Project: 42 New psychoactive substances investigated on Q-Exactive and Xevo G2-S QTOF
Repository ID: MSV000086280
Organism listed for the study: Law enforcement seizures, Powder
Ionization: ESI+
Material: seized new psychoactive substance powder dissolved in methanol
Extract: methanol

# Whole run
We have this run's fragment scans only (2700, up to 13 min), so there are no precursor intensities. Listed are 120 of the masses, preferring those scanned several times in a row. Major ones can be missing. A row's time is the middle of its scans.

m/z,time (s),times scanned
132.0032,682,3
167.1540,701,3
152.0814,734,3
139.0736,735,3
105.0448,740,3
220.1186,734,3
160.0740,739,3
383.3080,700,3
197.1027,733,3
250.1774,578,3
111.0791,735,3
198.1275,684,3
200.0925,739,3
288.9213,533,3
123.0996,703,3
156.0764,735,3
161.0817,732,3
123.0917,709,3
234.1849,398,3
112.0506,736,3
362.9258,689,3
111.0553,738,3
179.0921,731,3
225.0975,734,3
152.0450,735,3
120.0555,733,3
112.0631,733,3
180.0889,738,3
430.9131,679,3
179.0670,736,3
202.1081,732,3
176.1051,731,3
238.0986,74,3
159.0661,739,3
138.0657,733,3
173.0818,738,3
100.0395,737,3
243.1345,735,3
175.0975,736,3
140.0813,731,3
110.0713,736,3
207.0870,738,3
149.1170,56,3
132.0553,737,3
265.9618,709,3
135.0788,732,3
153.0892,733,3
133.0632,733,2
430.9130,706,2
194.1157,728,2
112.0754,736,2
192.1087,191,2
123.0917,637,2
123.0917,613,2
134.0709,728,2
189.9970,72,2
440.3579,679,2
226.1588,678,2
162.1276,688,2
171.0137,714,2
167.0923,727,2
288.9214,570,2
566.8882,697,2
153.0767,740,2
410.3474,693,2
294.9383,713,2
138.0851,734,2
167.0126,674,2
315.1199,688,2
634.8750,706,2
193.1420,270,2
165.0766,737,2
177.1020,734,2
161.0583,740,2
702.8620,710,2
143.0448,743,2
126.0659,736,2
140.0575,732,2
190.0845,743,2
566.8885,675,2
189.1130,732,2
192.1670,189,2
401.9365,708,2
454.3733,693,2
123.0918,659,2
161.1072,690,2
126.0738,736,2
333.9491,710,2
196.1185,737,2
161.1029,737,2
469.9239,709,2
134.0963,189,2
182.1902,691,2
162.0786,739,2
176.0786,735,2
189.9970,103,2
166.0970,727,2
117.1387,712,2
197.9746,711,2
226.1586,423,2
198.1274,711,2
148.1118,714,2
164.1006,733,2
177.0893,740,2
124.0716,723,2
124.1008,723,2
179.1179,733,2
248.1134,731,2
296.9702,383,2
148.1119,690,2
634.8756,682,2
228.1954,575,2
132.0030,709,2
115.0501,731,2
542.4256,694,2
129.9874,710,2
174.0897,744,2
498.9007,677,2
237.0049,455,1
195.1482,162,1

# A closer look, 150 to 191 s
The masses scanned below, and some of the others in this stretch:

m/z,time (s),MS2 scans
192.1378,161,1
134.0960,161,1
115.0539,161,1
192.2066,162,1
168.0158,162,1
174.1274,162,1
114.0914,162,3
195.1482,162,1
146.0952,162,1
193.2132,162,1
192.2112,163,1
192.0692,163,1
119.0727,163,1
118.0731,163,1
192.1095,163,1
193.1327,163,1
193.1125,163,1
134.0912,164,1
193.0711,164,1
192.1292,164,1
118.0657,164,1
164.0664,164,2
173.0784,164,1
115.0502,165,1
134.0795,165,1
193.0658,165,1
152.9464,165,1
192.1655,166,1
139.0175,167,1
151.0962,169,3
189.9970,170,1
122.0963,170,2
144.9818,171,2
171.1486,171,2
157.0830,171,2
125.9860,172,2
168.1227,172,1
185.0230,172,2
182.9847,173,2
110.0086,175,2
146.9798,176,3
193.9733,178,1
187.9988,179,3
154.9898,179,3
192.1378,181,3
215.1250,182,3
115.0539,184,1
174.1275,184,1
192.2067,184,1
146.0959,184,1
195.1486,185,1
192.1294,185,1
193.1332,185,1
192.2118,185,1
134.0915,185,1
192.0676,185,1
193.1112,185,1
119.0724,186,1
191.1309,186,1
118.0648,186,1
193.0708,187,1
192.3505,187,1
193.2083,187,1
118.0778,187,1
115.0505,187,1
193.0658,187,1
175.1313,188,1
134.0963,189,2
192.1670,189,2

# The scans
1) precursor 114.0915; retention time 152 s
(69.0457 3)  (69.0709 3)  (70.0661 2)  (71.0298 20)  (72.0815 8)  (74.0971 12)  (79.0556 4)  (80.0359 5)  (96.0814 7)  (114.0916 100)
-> C6H12NO+; most likely C6H11NO as [M+H]+. No structure assigned. Estimated probability 0.98.
Candidates for C6H11NO [M+H]+, with the chance of each:
- 0.39 Caprolactam, OC1=NCCCCC1
- 0.03 azepan-4-one, O=C1CCCNCC1
- 0.03 2-Acetylpyrrolidine, CC(=O)C1CCCN1
- 0.55 something else
Peak formulas, by exact mass:
- 114.0916 = C6H12NO+ (precursor)
- 96.0814 = C6H10N+ (H2O lost)
- 79.0556 = C6H7+ (H2O + NH3 lost)
- 72.0815 = C4H10N+ (C2H2O lost)
- 70.0661 = C4H8N+ (C2H4O lost)
- 69.0709 = C5H9+ (CH3NO lost)

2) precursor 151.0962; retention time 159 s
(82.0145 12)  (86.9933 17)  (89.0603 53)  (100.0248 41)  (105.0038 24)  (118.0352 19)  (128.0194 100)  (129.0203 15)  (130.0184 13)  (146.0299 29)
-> Ion formula C6H15O4+; adduct and structure open. Some main peaks are unassigned, so the spectrum may be mixed.

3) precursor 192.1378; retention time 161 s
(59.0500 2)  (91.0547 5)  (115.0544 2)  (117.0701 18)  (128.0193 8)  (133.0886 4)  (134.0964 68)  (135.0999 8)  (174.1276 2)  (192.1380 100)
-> C12H18NO+; most likely C12H17NO as [M+H]+. No structure assigned. Estimated probability 0.95.
Candidates for C12H17NO [M+H]+, with the chance of each:
- 0.29 3,5-dimethyl-2-phenylmorpholine, CC1COC(c2ccccc2)C(C)N1
- 0.05 2-Phenyl-3,6-dimethylmorpholine, CC1CNC(C)C(c2ccccc2)O1
- 0.66 something else
Peak formulas, by exact mass:
- 192.1380 = C12H18NO+ (precursor)
- 134.0964 = C9H12N+ (C3H6O lost)
- 117.0701 = C9H9+ (C3H9NO lost)
- 91.0547 = C7H7+ (C5H11NO lost)

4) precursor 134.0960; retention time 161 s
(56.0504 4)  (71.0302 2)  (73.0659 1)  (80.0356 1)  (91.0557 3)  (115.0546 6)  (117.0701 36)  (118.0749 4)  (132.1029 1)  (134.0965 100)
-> C9H12N+; most likely C9H11N as [M+H]+. No structure assigned. Estimated probability 0.88.
Candidates, with the chance of each:
- 0.06 tranylcypromine, NC1CC1c1ccccc1 as [M+H]+
- 0.06 Cathine, CC(N)C(O)c1ccccc1 as [M+H-H2O]+
- 0.05 1-phenylcyclopropan-1-amine, NC1(c2ccccc2)CC1 as [M+H]+
- 0.04 3-phenylprop-1-en-1-amine, NC=CCc1ccccc1 as [M+H]+
- 0.79 something else
Peak formulas, by exact mass:
- 134.0965 = C9H12N+ (precursor)
- 117.0701 = C9H9+ (NH3 lost)
- 91.0557 = C7H7+ (C2H5N lost)
- 56.0504 = C3H6N+ (C6H6 lost)

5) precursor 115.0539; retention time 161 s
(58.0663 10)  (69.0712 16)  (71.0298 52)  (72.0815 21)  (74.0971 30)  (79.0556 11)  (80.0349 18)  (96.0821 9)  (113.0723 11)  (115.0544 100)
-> Best ion formula, uncertain: C9H7+. Possibly formed in the source.

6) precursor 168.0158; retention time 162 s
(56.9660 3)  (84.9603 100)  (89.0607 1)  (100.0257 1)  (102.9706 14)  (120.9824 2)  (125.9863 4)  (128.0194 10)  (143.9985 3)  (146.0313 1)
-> Reads as inorganic or metal-containing ion. Estimated probability 0.80.

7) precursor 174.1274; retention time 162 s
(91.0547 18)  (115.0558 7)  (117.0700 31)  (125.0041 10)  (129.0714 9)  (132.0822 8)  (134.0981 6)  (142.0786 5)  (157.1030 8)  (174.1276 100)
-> C12H16N+; most likely C12H15N as [M+H]+. No structure assigned. Estimated probability 0.86.
Peak formulas, by exact mass:
- 174.1276 = C12H16N+ (precursor)
- 157.1030 = C12H13+ (NH3 lost)
- 134.0981 = C9H12N+ (C3H4 lost)
- 132.0822 = C9H10N+ (C3H6 lost)
- 129.0714 = C10H9+ (C2H7N lost)
- 117.0700 = C9H9+ (C3H7N lost)
- 115.0558 = C9H7+ (C3H9N lost)
- 91.0547 = C7H7+ (C5H9N lost)

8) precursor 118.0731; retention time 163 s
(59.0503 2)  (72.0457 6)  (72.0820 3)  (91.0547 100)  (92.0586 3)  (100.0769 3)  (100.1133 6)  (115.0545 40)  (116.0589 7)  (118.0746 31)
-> Low-mass fragments fit 72.0457 C3H6NO+. Formula: undetermined. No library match.

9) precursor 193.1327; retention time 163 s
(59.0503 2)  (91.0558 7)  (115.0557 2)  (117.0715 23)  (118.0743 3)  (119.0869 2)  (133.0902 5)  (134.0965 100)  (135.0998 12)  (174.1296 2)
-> C11H17N2O+; most likely C11H16N2O as [M+H]+. No structure assigned. Estimated probability 0.85.
Peak formulas, by exact mass:
- 134.0965 = C9H12N+ (C2H5NO lost)
- 117.0715 = C9H9+ (C2H8N2O lost)
- 91.0558 = C7H7+ (C4H10N2O lost)

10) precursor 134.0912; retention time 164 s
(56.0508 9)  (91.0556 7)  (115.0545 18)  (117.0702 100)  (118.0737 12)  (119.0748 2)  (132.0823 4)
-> Formula: undetermined. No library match.

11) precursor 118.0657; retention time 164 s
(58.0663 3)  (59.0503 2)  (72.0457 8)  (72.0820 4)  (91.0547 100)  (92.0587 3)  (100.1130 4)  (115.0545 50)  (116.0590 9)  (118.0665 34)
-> Best ion formula, uncertain: C8H8N+. This scan alone may not settle the call. Estimated probability 0.72.
Peak formulas, by exact mass:
- 91.0547 = C7H7+ (HCN lost)

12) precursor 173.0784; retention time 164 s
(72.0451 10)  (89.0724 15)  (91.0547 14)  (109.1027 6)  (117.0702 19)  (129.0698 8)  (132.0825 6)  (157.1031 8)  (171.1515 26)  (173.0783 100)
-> Best ion formula, uncertain: C6H14NaO4+. This ion alone may not settle the call.

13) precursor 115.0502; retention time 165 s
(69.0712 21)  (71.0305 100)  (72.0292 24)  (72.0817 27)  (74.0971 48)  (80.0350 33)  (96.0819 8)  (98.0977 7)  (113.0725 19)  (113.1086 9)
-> Formula: undetermined. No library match.

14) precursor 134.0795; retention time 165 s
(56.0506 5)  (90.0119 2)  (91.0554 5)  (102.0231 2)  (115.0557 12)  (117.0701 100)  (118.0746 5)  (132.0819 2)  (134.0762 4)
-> Formula: undetermined. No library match.

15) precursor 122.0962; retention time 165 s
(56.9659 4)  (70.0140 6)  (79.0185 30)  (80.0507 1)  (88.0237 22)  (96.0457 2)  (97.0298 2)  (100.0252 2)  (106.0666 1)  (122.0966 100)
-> Ion formula C8H12N+; adduct and structure open. This scan alone may not settle the call.

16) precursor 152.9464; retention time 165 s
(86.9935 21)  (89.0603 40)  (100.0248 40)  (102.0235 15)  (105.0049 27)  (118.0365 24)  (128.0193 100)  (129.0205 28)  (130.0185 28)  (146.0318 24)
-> Formula: undetermined. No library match.

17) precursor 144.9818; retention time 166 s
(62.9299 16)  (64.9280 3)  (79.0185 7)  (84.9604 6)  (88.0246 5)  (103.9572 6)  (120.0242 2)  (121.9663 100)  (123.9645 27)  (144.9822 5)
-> Reads as inorganic or metal-containing ion. Estimated probability 0.80.

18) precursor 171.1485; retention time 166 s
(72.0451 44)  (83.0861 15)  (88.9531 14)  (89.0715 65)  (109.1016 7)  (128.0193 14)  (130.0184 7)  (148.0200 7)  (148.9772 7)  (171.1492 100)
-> C9H19N2O+; most likely C9H18N2O as [M+H]+. No structure assigned. This scan alone may not settle the call. Estimated probability 0.88.
Candidates for C9H18N2O [M+H]+, with the chance of each:
- 0.46 3-Cyclohexyl-1,1-dimethylurea, CN(C)C(=O)NC1CCCCC1
- 0.54 something else
Peak formulas, by exact mass:
- 171.1492 = C9H19N2O+ (precursor)
- 109.1016 = C8H13+ (CH6N2O lost)
- 89.0715 = C3H9N2O+ (C6H10 lost)
- 83.0861 = C6H11+ (C3H8N2O lost)
- 72.0451 = C3H6NO+ (C6H13N lost)

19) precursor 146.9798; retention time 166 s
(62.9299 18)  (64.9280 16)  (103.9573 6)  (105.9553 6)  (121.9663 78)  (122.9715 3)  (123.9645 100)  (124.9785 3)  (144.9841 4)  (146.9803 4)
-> Reads as inorganic or metal-containing ion. Estimated probability 0.80.

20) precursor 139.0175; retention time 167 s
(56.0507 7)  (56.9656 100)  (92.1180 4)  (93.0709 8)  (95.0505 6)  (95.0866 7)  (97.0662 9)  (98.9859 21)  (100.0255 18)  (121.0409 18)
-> Likely calcium adduct ion: CaC4H7N2O+. This scan alone may not settle the call. Estimated probability 0.90.

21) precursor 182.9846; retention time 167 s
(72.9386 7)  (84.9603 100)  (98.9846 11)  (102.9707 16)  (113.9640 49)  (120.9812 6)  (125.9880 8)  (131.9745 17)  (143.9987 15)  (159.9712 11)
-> Reads as inorganic or metal-containing ion. Estimated probability 0.80.

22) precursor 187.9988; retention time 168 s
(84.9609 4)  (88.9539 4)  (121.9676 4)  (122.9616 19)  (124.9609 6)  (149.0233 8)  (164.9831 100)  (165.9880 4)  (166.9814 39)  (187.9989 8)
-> Reads as inorganic or metal-containing ion. Estimated probability 0.80.

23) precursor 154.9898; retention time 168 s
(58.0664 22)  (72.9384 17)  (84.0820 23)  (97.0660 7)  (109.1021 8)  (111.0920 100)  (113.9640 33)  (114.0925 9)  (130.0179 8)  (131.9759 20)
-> Formula: undetermined. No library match.

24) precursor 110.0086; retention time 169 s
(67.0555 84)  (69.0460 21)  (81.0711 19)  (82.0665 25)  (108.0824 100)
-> Formula: undetermined. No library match.

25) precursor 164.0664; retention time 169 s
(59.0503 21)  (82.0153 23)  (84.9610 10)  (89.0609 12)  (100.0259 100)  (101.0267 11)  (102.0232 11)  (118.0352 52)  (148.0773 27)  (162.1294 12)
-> Likely magnesium adduct ion: MgC6H10N3O+. This scan alone may not settle the call. Estimated probability 0.86.

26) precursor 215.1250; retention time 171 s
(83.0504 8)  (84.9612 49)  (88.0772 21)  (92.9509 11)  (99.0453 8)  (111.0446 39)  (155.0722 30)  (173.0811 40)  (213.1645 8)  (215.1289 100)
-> Formula: undetermined. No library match.

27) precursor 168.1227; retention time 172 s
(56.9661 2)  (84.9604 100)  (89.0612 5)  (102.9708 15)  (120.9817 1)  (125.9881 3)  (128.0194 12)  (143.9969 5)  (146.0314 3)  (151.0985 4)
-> Ion formula C6H18NO4+; adduct and structure open. Some main peaks are unassigned, so the spectrum may be mixed.

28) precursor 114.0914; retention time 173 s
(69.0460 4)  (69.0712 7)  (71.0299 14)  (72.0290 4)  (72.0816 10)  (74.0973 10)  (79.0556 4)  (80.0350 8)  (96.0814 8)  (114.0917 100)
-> C6H12NO+; most likely C6H11NO as [M+H]+. No structure assigned. Estimated probability 0.98.
Candidates for C6H11NO [M+H]+, with the chance of each:
- 0.39 Caprolactam, OC1=NCCCCC1
- 0.03 azepan-4-one, O=C1CCCNCC1
- 0.03 2-Acetylpyrrolidine, CC(=O)C1CCCN1
- 0.55 something else
Peak formulas, by exact mass:
- 114.0917 = C6H12NO+ (precursor)
- 96.0814 = C6H10N+ (H2O lost)
- 79.0556 = C6H7+ (H2O + NH3 lost)
- 72.0816 = C4H10N+ (C2H2O lost)
- 69.0712 = C5H9+ (CH3NO lost)

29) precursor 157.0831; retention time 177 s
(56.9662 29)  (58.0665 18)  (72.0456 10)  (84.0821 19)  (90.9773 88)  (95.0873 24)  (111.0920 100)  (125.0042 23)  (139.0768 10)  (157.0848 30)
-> Low-mass fragments fit 111.0920 C6H11N2+, 95.0873 C7H11+. Formula: undetermined. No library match.

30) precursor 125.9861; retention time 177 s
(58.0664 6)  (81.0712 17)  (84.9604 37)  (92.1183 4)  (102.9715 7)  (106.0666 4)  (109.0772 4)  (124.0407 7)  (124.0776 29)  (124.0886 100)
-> Formula: undetermined. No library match.

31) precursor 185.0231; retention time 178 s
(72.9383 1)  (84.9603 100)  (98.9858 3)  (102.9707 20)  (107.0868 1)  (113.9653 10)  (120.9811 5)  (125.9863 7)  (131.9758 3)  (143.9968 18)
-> Likely calcium adduct ion: CaC6H8N3Na+. Estimated probability 0.73.

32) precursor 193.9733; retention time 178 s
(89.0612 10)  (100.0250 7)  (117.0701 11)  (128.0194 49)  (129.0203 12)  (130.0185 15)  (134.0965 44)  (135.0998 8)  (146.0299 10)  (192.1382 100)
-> Formula: undetermined. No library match.

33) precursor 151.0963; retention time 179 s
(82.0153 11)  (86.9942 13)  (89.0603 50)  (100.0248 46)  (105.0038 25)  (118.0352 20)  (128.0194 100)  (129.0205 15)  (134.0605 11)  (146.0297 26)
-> Ion formula C6H15O4+; adduct and structure open. Some main peaks are unassigned, so the spectrum may be mixed.

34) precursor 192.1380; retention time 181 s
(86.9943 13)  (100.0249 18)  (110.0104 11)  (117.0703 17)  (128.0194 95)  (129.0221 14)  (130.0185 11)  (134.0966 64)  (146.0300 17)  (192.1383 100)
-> Ion formula C12H18NO+; adduct and structure open. This scan alone may not settle the call.

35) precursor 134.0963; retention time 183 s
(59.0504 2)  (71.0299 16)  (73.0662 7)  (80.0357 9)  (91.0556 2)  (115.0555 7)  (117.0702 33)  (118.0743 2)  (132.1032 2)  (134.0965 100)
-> Ion formula C9H12N+; adduct and structure open.

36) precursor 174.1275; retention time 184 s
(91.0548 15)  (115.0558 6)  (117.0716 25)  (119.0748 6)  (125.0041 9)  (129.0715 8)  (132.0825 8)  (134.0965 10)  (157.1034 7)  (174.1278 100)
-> C12H16N+; most likely C12H15N as [M+H]+. No structure assigned. Estimated probability 0.86.
Peak formulas, by exact mass:
- 174.1278 = C12H16N+ (precursor)
- 134.0965 = C9H12N+ (C3H4 lost)
- 132.0825 = C9H10N+ (C3H6 lost)
- 129.0715 = C10H9+ (C2H7N lost)
- 117.0716 = C9H9+ (C3H7N lost)
- 115.0558 = C9H7+ (C3H9N lost)
- 91.0548 = C7H7+ (C5H9N lost)

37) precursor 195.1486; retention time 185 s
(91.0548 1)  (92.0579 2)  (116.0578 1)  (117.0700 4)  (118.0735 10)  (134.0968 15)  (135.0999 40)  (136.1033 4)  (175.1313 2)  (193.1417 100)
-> Best ion formula, uncertain: C11H19N2O+. This ion alone may not settle the call. Some main peaks are unassigned, so the spectrum may be mixed.

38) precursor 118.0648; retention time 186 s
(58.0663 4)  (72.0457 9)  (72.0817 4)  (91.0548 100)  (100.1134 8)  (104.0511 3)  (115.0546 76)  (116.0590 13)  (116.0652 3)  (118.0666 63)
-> Ion formula C8H8N+; adduct and structure open. Estimated probability 1.00.
Peak formulas, by exact mass:
- 118.0666 = C8H8N+ (precursor)
- 91.0548 = C7H7+ (HCN lost)

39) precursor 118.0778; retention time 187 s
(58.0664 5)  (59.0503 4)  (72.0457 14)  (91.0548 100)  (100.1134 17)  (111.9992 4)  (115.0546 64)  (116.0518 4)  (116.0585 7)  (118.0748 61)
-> Low-mass fragments fit 91.0548 C7H7+. Formula: undetermined. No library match.

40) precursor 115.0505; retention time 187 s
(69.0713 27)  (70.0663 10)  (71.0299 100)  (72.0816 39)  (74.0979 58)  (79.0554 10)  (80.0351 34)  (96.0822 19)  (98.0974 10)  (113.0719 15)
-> Formula: undetermined. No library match.

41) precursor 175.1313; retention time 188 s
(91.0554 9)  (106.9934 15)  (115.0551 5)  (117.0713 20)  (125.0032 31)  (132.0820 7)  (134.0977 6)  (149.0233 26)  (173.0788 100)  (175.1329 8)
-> Best ion formula, uncertain: C12H16N+. What was isolated is the M+1 isotope of that ion.

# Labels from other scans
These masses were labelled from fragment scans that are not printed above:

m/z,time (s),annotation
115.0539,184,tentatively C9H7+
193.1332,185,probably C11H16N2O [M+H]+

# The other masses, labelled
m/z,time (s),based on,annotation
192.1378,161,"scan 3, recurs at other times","probably C12H17NO [M+H]+ (perhaps background, or a peak's tail)"
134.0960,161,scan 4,probably C9H11N [M+H]+
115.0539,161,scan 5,tentatively C9H7+
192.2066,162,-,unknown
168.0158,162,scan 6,probably an inorganic or metal-containing ion
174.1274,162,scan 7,probably C12H15N [M+H]+
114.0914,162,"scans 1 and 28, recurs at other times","probably C6H11NO [M+H]+ (perhaps background, or a peak's tail)"
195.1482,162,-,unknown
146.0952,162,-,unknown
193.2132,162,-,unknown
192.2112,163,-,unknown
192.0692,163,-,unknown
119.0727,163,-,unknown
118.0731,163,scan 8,unknown
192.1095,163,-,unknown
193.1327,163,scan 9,probably C11H16N2O [M+H]+
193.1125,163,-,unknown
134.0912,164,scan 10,unknown
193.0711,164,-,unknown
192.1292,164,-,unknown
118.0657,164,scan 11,tentatively C8H8N+
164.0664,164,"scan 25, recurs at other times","probably a magnesium adduct ion (perhaps background, or a peak's tail)"
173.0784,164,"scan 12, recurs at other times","tentatively C6H14NaO4+ (perhaps background, or a peak's tail)"
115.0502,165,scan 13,unknown
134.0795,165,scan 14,unknown
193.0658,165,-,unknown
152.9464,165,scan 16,unknown
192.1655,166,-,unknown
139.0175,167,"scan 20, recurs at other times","probably a calcium adduct ion (perhaps background, or a peak's tail)"
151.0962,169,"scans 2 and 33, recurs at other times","probably C6H15O4+ (the spectrum may be mixed) (perhaps background, or a peak's tail)"
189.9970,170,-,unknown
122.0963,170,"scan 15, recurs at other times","probably C8H12N+ (perhaps background, or a peak's tail)"
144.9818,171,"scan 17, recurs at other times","probably an inorganic or metal-containing ion (perhaps background, or a peak's tail)"
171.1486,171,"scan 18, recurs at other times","probably C9H18N2O [M+H]+ (perhaps background, or a peak's tail)"
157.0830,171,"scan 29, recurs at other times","unknown (perhaps background, or a peak's tail)"
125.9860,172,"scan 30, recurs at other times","unknown (perhaps background, or a peak's tail)"
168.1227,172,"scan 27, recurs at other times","probably C6H18NO4+ (the spectrum may be mixed) (perhaps background, or a peak's tail)"
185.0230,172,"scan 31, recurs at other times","probably a calcium adduct ion (perhaps background, or a peak's tail)"
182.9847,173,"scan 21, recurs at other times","probably an inorganic or metal-containing ion (perhaps background, or a peak's tail)"
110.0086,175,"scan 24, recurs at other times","unknown (perhaps background, or a peak's tail)"
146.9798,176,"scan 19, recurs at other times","probably an inorganic or metal-containing ion (perhaps background, or a peak's tail)"
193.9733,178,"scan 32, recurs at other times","unknown (perhaps background, or a peak's tail)"
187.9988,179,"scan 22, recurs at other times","probably an inorganic or metal-containing ion (perhaps background, or a peak's tail)"
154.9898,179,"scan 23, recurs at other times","unknown (perhaps background, or a peak's tail)"
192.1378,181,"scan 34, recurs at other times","probably C12H18NO+ (perhaps background, or a peak's tail)"
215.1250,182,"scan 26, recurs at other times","unknown (perhaps background, or a peak's tail)"
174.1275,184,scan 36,probably C12H15N [M+H]+
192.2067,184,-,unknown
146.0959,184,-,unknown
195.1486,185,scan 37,tentatively C11H19N2O+ (the spectrum may be mixed)
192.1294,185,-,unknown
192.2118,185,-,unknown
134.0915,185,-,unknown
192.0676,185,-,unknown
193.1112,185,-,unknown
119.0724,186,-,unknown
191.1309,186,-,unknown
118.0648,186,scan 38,C8H8N+
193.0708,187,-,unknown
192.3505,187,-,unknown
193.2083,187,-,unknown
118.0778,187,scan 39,unknown
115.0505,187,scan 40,unknown
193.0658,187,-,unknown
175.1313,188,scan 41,perhaps an isotope peak of C12H16N+
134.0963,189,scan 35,probably C9H12N+
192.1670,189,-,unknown